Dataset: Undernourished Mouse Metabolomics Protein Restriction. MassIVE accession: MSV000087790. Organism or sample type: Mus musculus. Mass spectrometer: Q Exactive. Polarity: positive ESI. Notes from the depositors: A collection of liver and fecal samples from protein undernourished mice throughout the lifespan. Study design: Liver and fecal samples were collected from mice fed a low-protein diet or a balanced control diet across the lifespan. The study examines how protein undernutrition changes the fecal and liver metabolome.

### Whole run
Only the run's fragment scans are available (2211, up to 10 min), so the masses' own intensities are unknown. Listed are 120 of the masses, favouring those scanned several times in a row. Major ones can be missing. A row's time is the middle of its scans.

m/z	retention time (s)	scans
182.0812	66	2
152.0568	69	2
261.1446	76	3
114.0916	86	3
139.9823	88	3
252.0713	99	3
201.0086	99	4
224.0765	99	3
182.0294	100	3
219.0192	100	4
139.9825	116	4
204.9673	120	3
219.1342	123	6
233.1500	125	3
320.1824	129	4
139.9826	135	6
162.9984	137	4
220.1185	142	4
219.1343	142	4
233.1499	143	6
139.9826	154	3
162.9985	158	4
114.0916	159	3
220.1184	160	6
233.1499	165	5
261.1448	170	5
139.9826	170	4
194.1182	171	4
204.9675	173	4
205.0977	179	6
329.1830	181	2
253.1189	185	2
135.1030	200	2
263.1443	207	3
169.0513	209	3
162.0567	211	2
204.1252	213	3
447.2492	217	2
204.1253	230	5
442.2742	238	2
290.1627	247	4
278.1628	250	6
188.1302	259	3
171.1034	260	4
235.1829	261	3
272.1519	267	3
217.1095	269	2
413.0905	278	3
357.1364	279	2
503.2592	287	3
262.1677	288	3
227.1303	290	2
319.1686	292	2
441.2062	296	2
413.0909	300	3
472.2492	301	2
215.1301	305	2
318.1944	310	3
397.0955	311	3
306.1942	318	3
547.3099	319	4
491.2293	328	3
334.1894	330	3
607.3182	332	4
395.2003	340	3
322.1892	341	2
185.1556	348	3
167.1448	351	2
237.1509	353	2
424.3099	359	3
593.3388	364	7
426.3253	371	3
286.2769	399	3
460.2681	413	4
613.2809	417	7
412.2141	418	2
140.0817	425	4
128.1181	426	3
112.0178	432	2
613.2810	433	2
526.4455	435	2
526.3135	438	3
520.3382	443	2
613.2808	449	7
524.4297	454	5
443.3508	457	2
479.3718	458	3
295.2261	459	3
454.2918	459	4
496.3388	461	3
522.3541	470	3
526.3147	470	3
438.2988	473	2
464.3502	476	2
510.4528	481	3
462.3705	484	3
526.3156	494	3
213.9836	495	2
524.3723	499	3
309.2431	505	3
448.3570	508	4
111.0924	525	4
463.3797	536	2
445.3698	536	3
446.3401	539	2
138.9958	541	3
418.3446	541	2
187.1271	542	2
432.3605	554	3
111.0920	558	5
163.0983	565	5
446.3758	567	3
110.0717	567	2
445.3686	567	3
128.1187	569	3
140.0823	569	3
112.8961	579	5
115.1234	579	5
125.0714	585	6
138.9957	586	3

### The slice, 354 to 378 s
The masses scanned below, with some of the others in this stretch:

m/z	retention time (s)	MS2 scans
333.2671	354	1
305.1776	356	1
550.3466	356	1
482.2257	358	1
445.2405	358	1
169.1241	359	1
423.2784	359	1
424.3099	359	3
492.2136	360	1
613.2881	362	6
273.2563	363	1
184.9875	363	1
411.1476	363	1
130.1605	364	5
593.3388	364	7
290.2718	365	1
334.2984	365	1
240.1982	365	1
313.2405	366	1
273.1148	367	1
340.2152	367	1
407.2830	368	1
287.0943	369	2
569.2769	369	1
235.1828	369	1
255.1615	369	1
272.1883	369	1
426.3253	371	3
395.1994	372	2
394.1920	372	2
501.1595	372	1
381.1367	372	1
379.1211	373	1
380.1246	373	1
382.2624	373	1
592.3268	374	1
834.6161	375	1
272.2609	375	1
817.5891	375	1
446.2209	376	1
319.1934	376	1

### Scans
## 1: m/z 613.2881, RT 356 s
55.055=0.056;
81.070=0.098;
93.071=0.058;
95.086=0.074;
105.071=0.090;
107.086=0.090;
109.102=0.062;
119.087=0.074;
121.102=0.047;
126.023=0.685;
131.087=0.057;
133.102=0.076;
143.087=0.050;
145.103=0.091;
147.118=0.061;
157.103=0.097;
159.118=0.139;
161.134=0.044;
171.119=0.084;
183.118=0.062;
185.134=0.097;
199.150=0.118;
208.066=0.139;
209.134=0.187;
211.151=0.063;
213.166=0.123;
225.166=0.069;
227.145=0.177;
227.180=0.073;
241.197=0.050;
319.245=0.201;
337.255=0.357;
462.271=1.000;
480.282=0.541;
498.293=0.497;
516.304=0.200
[M+NH4]+ of C26H45NO10S2; a weak lead is 3-Sulfocholyltaurine, CC(CCC(=O)NCCS(=O)(=O)O)C1CCC2C3C(O)CC4CC(OS(=O)(=O)O)CCC4(C)C3CC(O)C12C or something close to it. Likely class: Steroids and steroid derivatives.
Structure candidates for C26H45NO10S2 [M+NH4]+, most likely first:
3-Sulfocholyltaurine, CC(CCC(=O)NCCS(=O)(=O)O)C1CCC2C3C(O)CC4CC(OS(=O)(=O)O)CCC4(C)C3CC(O)C12C: 26%
CC(CCC(=O)NCCS(=O)(=O)O)C1CCC2C3C(OS(=O)(=O)O)CC4CC(O)CCC4(C)C3CC(O)C12C: 16%
not listed: 58%
Peak assignments:
516.304 C26H46NO7S+
498.293 C23H48NO6S2+
227.180 C17H23+
208.066 C7H14NO4S+
183.118 C14H15+
161.134 C12H17+
159.118 C12H15+
157.103 C12H13+
147.118 C11H15+
145.103 C11H13+
143.087 C11H11+
133.102 C10H13+
131.087 C10H11+
126.023 C2H8NO3S+
121.102 C9H13+
119.087 C9H11+
109.102 C8H13+
107.086 C8H11+
105.071 C8H9+
95.086 C7H11+
93.071 C7H9+
81.070 C6H9+
55.055 C4H7+

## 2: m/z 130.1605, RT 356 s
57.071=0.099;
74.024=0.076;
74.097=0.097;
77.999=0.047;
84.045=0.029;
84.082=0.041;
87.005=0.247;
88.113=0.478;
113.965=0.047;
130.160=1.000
Ion formula C8H20N+; adduct and structure open. A better scan would help confirm this.
Peak assignments:
130.160 precursor
88.113 C5H14N+
74.097 C4H12N+
57.071 C4H9+

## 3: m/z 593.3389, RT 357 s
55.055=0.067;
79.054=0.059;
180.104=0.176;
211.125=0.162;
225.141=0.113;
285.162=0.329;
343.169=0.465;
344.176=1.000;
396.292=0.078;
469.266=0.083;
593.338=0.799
Ion C33H45N4O6+, likely [M+H]+ of C33H44N4O6; structure open.
Structure candidates for C33H44N4O6 [M+H]+, most likely first:
CCC1=C(C)C(CC2=NC(=Cc3[nH]c(CC4NC(=O)C(C)C4CC)c(C)c3CCC(=O)O)C(CCC(=O)O)=C2C)NC1=O (in silico): 17%
not listed: 83%
Peak assignments:
593.338 precursor
469.266 C27H37N2O5+
396.292 C26H38NO2+
344.176 C22H22N3O+
225.141 C15H17N2+
211.125 C14H15N2+
180.104 C10H14NO2+
79.054 C6H7+
55.055 C4H7+

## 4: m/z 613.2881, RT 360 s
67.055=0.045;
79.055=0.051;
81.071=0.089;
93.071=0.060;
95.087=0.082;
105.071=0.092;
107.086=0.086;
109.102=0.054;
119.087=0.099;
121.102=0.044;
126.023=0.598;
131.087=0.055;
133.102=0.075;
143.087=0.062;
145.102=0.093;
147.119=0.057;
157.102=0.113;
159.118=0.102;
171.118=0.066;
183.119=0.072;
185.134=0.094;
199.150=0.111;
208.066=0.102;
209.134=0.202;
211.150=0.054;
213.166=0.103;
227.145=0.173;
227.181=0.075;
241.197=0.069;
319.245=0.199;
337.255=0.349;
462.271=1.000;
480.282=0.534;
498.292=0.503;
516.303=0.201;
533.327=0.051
[M+NH4]+ of C26H45NO10S2; a weak lead is 3-Sulfocholyltaurine, CC(CCC(=O)NCCS(=O)(=O)O)C1CCC2C3C(O)CC4CC(OS(=O)(=O)O)CCC4(C)C3CC(O)C12C or something close to it.
Structure candidates for C26H45NO10S2 [M+NH4]+, most likely first:
3-Sulfocholyltaurine, CC(CCC(=O)NCCS(=O)(=O)O)C1CCC2C3C(O)CC4CC(OS(=O)(=O)O)CCC4(C)C3CC(O)C12C: 26%
CC(CCC(=O)NCCS(=O)(=O)O)C1CCC2C3C(OS(=O)(=O)O)CC4CC(O)CCC4(C)C3CC(O)C12C: 16%
not listed: 58%
Peak assignments:
533.327 C26H49N2O7S+
516.303 C26H46NO7S+
498.292 C23H48NO6S2+
208.066 C7H14NO4S+
171.118 C13H15+
159.118 C12H15+
157.102 C12H13+
145.102 C11H13+
143.087 C11H11+
133.102 C10H13+
131.087 C10H11+
126.023 C2H8NO3S+
121.102 C9H13+
119.087 C9H11+
109.102 C8H13+
107.086 C8H11+
105.071 C8H9+
95.087 C7H11+
93.071 C7H9+
81.071 C6H9+
79.055 C6H7+
67.055 C5H7+

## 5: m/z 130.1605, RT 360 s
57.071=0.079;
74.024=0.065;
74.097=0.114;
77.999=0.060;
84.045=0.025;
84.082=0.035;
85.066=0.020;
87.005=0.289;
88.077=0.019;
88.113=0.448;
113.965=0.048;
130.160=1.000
Ion formula C8H20N+; adduct and structure open. Likely class: Organonitrogen compounds. A better scan would help confirm this.
Peak assignments:
130.160 precursor
88.113 C5H14N+
74.097 C4H12N+
57.071 C4H9+

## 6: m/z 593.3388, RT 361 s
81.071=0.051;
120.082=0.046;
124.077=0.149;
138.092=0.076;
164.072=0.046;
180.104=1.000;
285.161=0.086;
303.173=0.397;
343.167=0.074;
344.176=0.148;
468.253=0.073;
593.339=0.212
Likely Urobilinogen, CCC1=C(C)C(Cc2[nH]c(Cc3[nH]c(CC4NC(=O)C(C)=C4CC)c(C)c3CCC(=O)O)c(CCC(=O)O)c2C)NC1=O (C33H44N4O6, [M+H]+).
Structure candidates for C33H44N4O6 [M+H]+, most likely first:
Urobilinogen, CCC1=C(C)C(Cc2[nH]c(Cc3[nH]c(CC4NC(=O)C(C)=C4CC)c(C)c3CCC(=O)O)c(CCC(=O)O)c2C)NC1=O: 71%
CCC1=C(C)C(Cc2[nH]c(Cc3[nH]c(CC4NC(=O)C(CC)=C4C)c(C)c3CCC(=O)O)c(CCC(=O)O)c2C)NC1=O: 6%
not listed: 23%
Peak assignments:
593.339 precursor
344.176 C22H22N3O+
180.104 C10H14NO2+
164.072 C9H10NO2+
138.092 C8H12NO+
124.077 C7H10NO+
120.082 C8H10N+
81.071 C6H9+

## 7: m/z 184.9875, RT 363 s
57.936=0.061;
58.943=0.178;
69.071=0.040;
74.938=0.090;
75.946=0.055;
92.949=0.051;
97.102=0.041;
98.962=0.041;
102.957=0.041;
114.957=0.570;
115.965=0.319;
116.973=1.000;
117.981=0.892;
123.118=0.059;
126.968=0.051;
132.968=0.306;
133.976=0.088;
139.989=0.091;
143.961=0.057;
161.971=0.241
Likely inorganic or metal-containing ion.

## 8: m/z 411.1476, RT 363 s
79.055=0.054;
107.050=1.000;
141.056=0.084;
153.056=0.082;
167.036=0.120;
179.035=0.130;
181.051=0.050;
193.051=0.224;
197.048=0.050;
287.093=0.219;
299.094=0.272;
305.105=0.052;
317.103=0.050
Ion C23H23O7+, likely [M+H]+ of C23H22O7; structure open.
Peak assignments:
317.103 C17H17O6+
305.105 C16H17O6+
299.094 C17H15O5+
287.093 C16H15O5+
193.051 C10H9O4+
181.051 C9H9O4+
179.035 C9H7O4+
167.036 C8H7O4+
153.056 C8H9O3+
141.056 C7H9O3+
107.050 C7H7O+
79.055 C6H7+

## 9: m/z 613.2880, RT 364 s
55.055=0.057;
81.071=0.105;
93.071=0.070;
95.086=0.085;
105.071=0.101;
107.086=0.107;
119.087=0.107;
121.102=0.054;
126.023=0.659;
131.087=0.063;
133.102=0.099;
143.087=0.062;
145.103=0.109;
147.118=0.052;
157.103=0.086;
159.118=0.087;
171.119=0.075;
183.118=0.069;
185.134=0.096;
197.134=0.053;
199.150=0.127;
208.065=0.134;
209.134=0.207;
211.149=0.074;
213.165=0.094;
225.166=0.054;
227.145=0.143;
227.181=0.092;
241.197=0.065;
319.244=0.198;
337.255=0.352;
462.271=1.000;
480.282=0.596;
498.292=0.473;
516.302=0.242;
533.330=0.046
[M+NH4]+ of C26H45NO10S2; a weak lead is 3-Sulfocholyltaurine, CC(CCC(=O)NCCS(=O)(=O)O)C1CCC2C3C(O)CC4CC(OS(=O)(=O)O)CCC4(C)C3CC(O)C12C or something close to it.
Structure candidates for C26H45NO10S2 [M+NH4]+, most likely first:
3-Sulfocholyltaurine, CC(CCC(=O)NCCS(=O)(=O)O)C1CCC2C3C(O)CC4CC(OS(=O)(=O)O)CCC4(C)C3CC(O)C12C: 26%
CC(CCC(=O)NCCS(=O)(=O)O)C1CCC2C3C(OS(=O)(=O)O)CC4CC(O)CCC4(C)C3CC(O)C12C: 16%
not listed: 58%
Peak assignments:
533.330 C26H49N2O7S+
516.302 C26H46NO7S+
498.292 C23H48NO6S2+
211.149 C16H19+
208.065 C7H14NO4S+
159.118 C12H15+
157.103 C12H13+
147.118 C11H15+
145.103 C11H13+
143.087 C11H11+
133.102 C10H13+
131.087 C10H11+
126.023 C2H8NO3S+
121.102 C9H13+
119.087 C9H11+
107.086 C8H11+
105.071 C8H9+
95.086 C7H11+
93.071 C7H9+
81.071 C6H9+
55.055 C4H7+

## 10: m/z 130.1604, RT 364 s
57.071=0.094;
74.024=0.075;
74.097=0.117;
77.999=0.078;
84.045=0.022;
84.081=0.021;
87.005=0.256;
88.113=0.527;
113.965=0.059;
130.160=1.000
Ion formula C8H20N+; adduct and structure open. A better scan would help confirm this.
Peak assignments:
130.160 precursor
88.113 C5H14N+
74.097 C4H12N+
57.071 C4H9+

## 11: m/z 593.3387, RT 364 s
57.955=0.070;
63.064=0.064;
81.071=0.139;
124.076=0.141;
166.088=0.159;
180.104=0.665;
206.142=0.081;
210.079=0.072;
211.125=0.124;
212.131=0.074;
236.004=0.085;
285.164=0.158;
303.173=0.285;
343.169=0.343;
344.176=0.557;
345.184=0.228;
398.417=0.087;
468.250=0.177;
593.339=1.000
Best ion formula, uncertain: C33H45N4O6+. A better scan would help confirm this.
Structure candidates for C33H44N4O6 [M+H]+, most likely first:
CCC1=C(C)C(CC2=NC(=Cc3[nH]c(CC4NC(=O)C(C)C4CC)c(C)c3CCC(=O)O)C(CCC(=O)O)=C2C)NC1=O (in silico): 10%
not listed: 90%
Peak assignments:
593.339 precursor
344.176 C22H22N3O+
285.164 C22H21+
211.125 C14H15N2+
180.104 C10H14NO2+
166.088 C9H12NO2+
124.076 C7H10NO+
81.071 C6H9+

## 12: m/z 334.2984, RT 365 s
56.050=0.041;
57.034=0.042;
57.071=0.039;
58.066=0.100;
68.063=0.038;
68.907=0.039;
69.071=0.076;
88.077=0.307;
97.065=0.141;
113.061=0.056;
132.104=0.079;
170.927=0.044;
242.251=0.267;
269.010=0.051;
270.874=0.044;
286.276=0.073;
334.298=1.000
Best ion formula, uncertain: C18H40NO4+. A better scan would help confirm this.
Peak assignments:
334.298 precursor
286.276 C17H36NO2+
242.251 C15H32NO+
132.104 C6H14NO2+
113.061 C6H9O2+
97.065 C6H9O+
88.077 C4H10NO+
69.071 C5H9+
58.066 C3H8N+
57.071 C4H9+
57.034 C3H5O+
56.050 C3H6N+

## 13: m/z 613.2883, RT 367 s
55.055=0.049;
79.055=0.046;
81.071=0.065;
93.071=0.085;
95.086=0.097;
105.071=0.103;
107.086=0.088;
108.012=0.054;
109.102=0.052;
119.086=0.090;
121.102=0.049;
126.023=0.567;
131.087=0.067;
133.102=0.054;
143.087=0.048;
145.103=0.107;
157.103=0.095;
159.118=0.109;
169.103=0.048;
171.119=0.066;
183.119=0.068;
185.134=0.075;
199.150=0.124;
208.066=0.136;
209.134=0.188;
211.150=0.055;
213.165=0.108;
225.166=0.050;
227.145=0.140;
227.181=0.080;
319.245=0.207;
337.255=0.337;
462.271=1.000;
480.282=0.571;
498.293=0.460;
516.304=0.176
[M+NH4]+ of C26H45NO10S2; a weak lead is 3-Sulfocholyltaurine, CC(CCC(=O)NCCS(=O)(=O)O)C1CCC2C3C(O)CC4CC(OS(=O)(=O)O)CCC4(C)C3CC(O)C12C or something close to it.
Structure candidates for C26H45NO10S2 [M+NH4]+, most likely first:
3-Sulfocholyltaurine, CC(CCC(=O)NCCS(=O)(=O)O)C1CCC2C3C(O)CC4CC(OS(=O)(=O)O)CCC4(C)C3CC(O)C12C: 26%
CC(CCC(=O)NCCS(=O)(=O)O)C1CCC2C3C(OS(=O)(=O)O)CC4CC(O)CCC4(C)C3CC(O)C12C: 16%
not listed: 58%
Peak assignments:
516.304 C26H46NO7S+
498.293 C23H48NO6S2+
208.066 C7H14NO4S+
159.118 C12H15+
157.103 C12H13+
145.103 C11H13+
143.087 C11H11+
133.102 C10H13+
131.087 C10H11+
126.023 C2H8NO3S+
121.102 C9H13+
119.086 C9H11+
109.102 C8H13+
108.012 C2H6NO2S+
107.086 C8H11+
105.071 C8H9+
95.086 C7H11+
93.071 C7H9+
81.071 C6H9+
79.055 C6H7+
55.055 C4H7+

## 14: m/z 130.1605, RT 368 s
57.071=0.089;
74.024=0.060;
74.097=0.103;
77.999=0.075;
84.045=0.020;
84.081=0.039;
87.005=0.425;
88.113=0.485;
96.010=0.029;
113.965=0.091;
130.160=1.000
Ion formula C8H20N+; adduct and structure open. A better scan would help confirm this.
Peak assignments:
130.160 precursor
88.113 C5H14N+
74.097 C4H12N+
57.071 C4H9+

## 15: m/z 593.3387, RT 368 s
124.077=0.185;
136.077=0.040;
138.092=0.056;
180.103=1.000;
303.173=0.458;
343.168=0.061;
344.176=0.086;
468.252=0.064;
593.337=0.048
Likely Urobilinogen, CCC1=C(C)C(Cc2[nH]c(Cc3[nH]c(CC4NC(=O)C(C)=C4CC)c(C)c3CCC(=O)O)c(CCC(=O)O)c2C)NC1=O (C33H44N4O6, [M+H]+).
Structure candidates for C33H44N4O6 [M+H]+, most likely first:
Urobilinogen, CCC1=C(C)C(Cc2[nH]c(Cc3[nH]c(CC4NC(=O)C(C)=C4CC)c(C)c3CCC(=O)O)c(CCC(=O)O)c2C)NC1=O: 71%
CCC1=C(C)C(Cc2[nH]c(Cc3[nH]c(CC4NC(=O)C(CC)=C4C)c(C)c3CCC(=O)O)c(CCC(=O)O)c2C)NC1=O: 6%
not listed: 23%
Peak assignments:
593.337 precursor
344.176 C22H22N3O+
180.103 C10H14NO2+
138.092 C8H12NO+
136.077 C8H10NO+
124.077 C7H10NO+

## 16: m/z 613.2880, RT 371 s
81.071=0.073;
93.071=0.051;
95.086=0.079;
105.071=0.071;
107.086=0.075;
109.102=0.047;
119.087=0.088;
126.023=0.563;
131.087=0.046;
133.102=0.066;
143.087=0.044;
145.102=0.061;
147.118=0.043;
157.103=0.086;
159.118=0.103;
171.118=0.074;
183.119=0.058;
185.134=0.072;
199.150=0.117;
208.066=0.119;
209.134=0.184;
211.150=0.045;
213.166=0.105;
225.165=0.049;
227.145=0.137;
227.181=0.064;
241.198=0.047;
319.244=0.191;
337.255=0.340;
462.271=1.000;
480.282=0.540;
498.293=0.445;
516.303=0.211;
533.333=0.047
[M+NH4]+ of C26H45NO10S2; a weak lead is 3-Sulfocholyltaurine, CC(CCC(=O)NCCS(=O)(=O)O)C1CCC2C3C(O)CC4CC(OS(=O)(=O)O)CCC4(C)C3CC(O)C12C or something close to it.
Structure candidates for C26H45NO10S2 [M+NH4]+, most likely first:
3-Sulfocholyltaurine, CC(CCC(=O)NCCS(=O)(=O)O)C1CCC2C3C(O)CC4CC(OS(=O)(=O)O)CCC4(C)C3CC(O)C12C: 26%
CC(CCC(=O)NCCS(=O)(=O)O)C1CCC2C3C(OS(=O)(=O)O)CC4CC(O)CCC4(C)C3CC(O)C12C: 16%
not listed: 58%
Peak assignments:
516.303 C26H46NO7S+
498.293 C23H48NO6S2+
208.066 C7H14NO4S+
171.118 C13H15+
159.118 C12H15+
157.103 C12H13+
147.118 C11H15+
145.102 C11H13+
143.087 C11H11+
133.102 C10H13+
131.087 C10H11+
126.023 C2H8NO3S+
119.087 C9H11+
109.102 C8H13+
107.086 C8H11+
105.071 C8H9+
95.086 C7H11+
93.071 C7H9+
81.071 C6H9+

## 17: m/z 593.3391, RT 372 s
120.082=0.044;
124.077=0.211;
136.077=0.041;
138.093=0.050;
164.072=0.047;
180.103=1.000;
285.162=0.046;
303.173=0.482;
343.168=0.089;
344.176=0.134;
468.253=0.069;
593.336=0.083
Likely Urobilinogen, CCC1=C(C)C(Cc2[nH]c(Cc3[nH]c(CC4NC(=O)C(C)=C4CC)c(C)c3CCC(=O)O)c(CCC(=O)O)c2C)NC1=O (C33H44N4O6, [M+H]+).
Structure candidates for C33H44N4O6 [M+H]+, most likely first:
Urobilinogen, CCC1=C(C)C(Cc2[nH]c(Cc3[nH]c(CC4NC(=O)C(C)=C4CC)c(C)c3CCC(=O)O)c(CCC(=O)O)c2C)NC1=O: 71%
CCC1=C(C)C(Cc2[nH]c(Cc3[nH]c(CC4NC(=O)C(CC)=C4C)c(C)c3CCC(=O)O)c(CCC(=O)O)c2C)NC1=O: 6%
not listed: 23%
Peak assignments:
593.336 precursor
344.176 C22H22N3O+
180.103 C10H14NO2+
164.072 C9H10NO2+
138.093 C8H12NO+
136.077 C8H10NO+
124.077 C7H10NO+
120.082 C8H10N+

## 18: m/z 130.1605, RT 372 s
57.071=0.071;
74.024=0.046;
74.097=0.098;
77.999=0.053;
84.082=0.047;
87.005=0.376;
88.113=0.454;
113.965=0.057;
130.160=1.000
Ion formula C8H20N+; adduct and structure open. A better scan would help confirm this.
Peak assignments:
130.160 precursor
88.113 C5H14N+
74.097 C4H12N+
57.071 C4H9+

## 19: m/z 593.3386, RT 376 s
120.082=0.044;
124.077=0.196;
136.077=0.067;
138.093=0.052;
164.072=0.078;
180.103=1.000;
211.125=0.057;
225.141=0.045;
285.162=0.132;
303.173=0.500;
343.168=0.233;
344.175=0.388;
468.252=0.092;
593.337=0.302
Best ion formula, uncertain: C33H45N4O6+. A better scan would help confirm this.
Structure candidates for C33H44N4O6 [M+H]+, most likely first:
CCC1=C(C)C(CC2=NC(=Cc3[nH]c(CC4NC(=O)C(C)C4CC)c(C)c3CCC(=O)O)C(CCC(=O)O)=C2C)NC1=O (in silico): 10%
not listed: 90%
Peak assignments:
593.337 precursor
344.175 C22H22N3O+
225.141 C15H17N2+
211.125 C14H15N2+
180.103 C10H14NO2+
164.072 C9H10NO2+
138.093 C8H12NO+
136.077 C8H10NO+
124.077 C7H10NO+
120.082 C8H10N+

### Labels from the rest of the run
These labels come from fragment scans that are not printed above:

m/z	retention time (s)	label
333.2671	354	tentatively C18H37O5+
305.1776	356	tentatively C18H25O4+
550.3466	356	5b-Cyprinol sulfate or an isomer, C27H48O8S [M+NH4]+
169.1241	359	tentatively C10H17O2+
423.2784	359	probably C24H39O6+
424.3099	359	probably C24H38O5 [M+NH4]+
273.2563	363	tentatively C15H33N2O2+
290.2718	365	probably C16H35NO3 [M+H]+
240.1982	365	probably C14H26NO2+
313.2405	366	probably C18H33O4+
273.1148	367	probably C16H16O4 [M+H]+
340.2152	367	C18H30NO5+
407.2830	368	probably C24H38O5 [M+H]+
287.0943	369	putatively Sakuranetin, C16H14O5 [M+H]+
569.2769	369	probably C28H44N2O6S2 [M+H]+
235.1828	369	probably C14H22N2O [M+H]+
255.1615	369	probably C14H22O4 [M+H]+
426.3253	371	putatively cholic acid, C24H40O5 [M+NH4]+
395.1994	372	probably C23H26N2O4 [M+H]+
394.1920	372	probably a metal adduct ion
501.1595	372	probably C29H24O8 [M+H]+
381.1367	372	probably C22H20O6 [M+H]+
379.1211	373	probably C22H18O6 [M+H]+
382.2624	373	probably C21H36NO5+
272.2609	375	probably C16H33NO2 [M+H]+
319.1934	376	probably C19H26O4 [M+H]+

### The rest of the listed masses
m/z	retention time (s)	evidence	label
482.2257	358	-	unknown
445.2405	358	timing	probably [M+K]+ of the molecule that gives 424.3099 (C24H38O5)
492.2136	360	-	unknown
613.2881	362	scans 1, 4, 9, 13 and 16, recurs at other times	tentatively 3-Sulfocholyltaurine or an isomer, C26H45NO10S2 [M+NH4]+ (perhaps background, or a peak's tail)
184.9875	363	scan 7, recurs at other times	probably an inorganic or metal-containing ion (perhaps background, or a peak's tail)
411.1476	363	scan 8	probably C23H22O7 [M+H]+
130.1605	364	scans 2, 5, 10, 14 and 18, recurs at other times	probably C8H20N+ (perhaps background, or a peak's tail)
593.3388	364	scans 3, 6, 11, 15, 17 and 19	likely Urobilinogen, C33H44N4O6 [M+H]+
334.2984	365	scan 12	tentatively C18H40NO4+
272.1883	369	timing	probably [M+NH4]+ of the molecule that gives 255.1615 (C14H22O4)
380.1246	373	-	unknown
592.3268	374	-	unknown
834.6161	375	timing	probably [2M+NH4]+ of the molecule that gives 426.3253 (putatively cholic acid)
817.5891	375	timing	probably [2M+H]+ of the molecule that gives 426.3253 (putatively cholic acid)
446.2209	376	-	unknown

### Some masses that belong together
- At 359 s, 2 masses probably come from one molecule, C24H38O5: 424.3099 [M+NH4]+ and 445.2405 [M+K]+.
- At 369 s, 2 masses probably come from one molecule, C14H22O4: 255.1615 [M+H]+ and 272.1883 [M+NH4]+.
- At 371 s, 3 masses probably come from one molecule, putatively cholic acid (C24H40O5): 426.3253 [M+NH4]+, 817.5891 [2M+H]+ and 834.6161 [2M+NH4]+.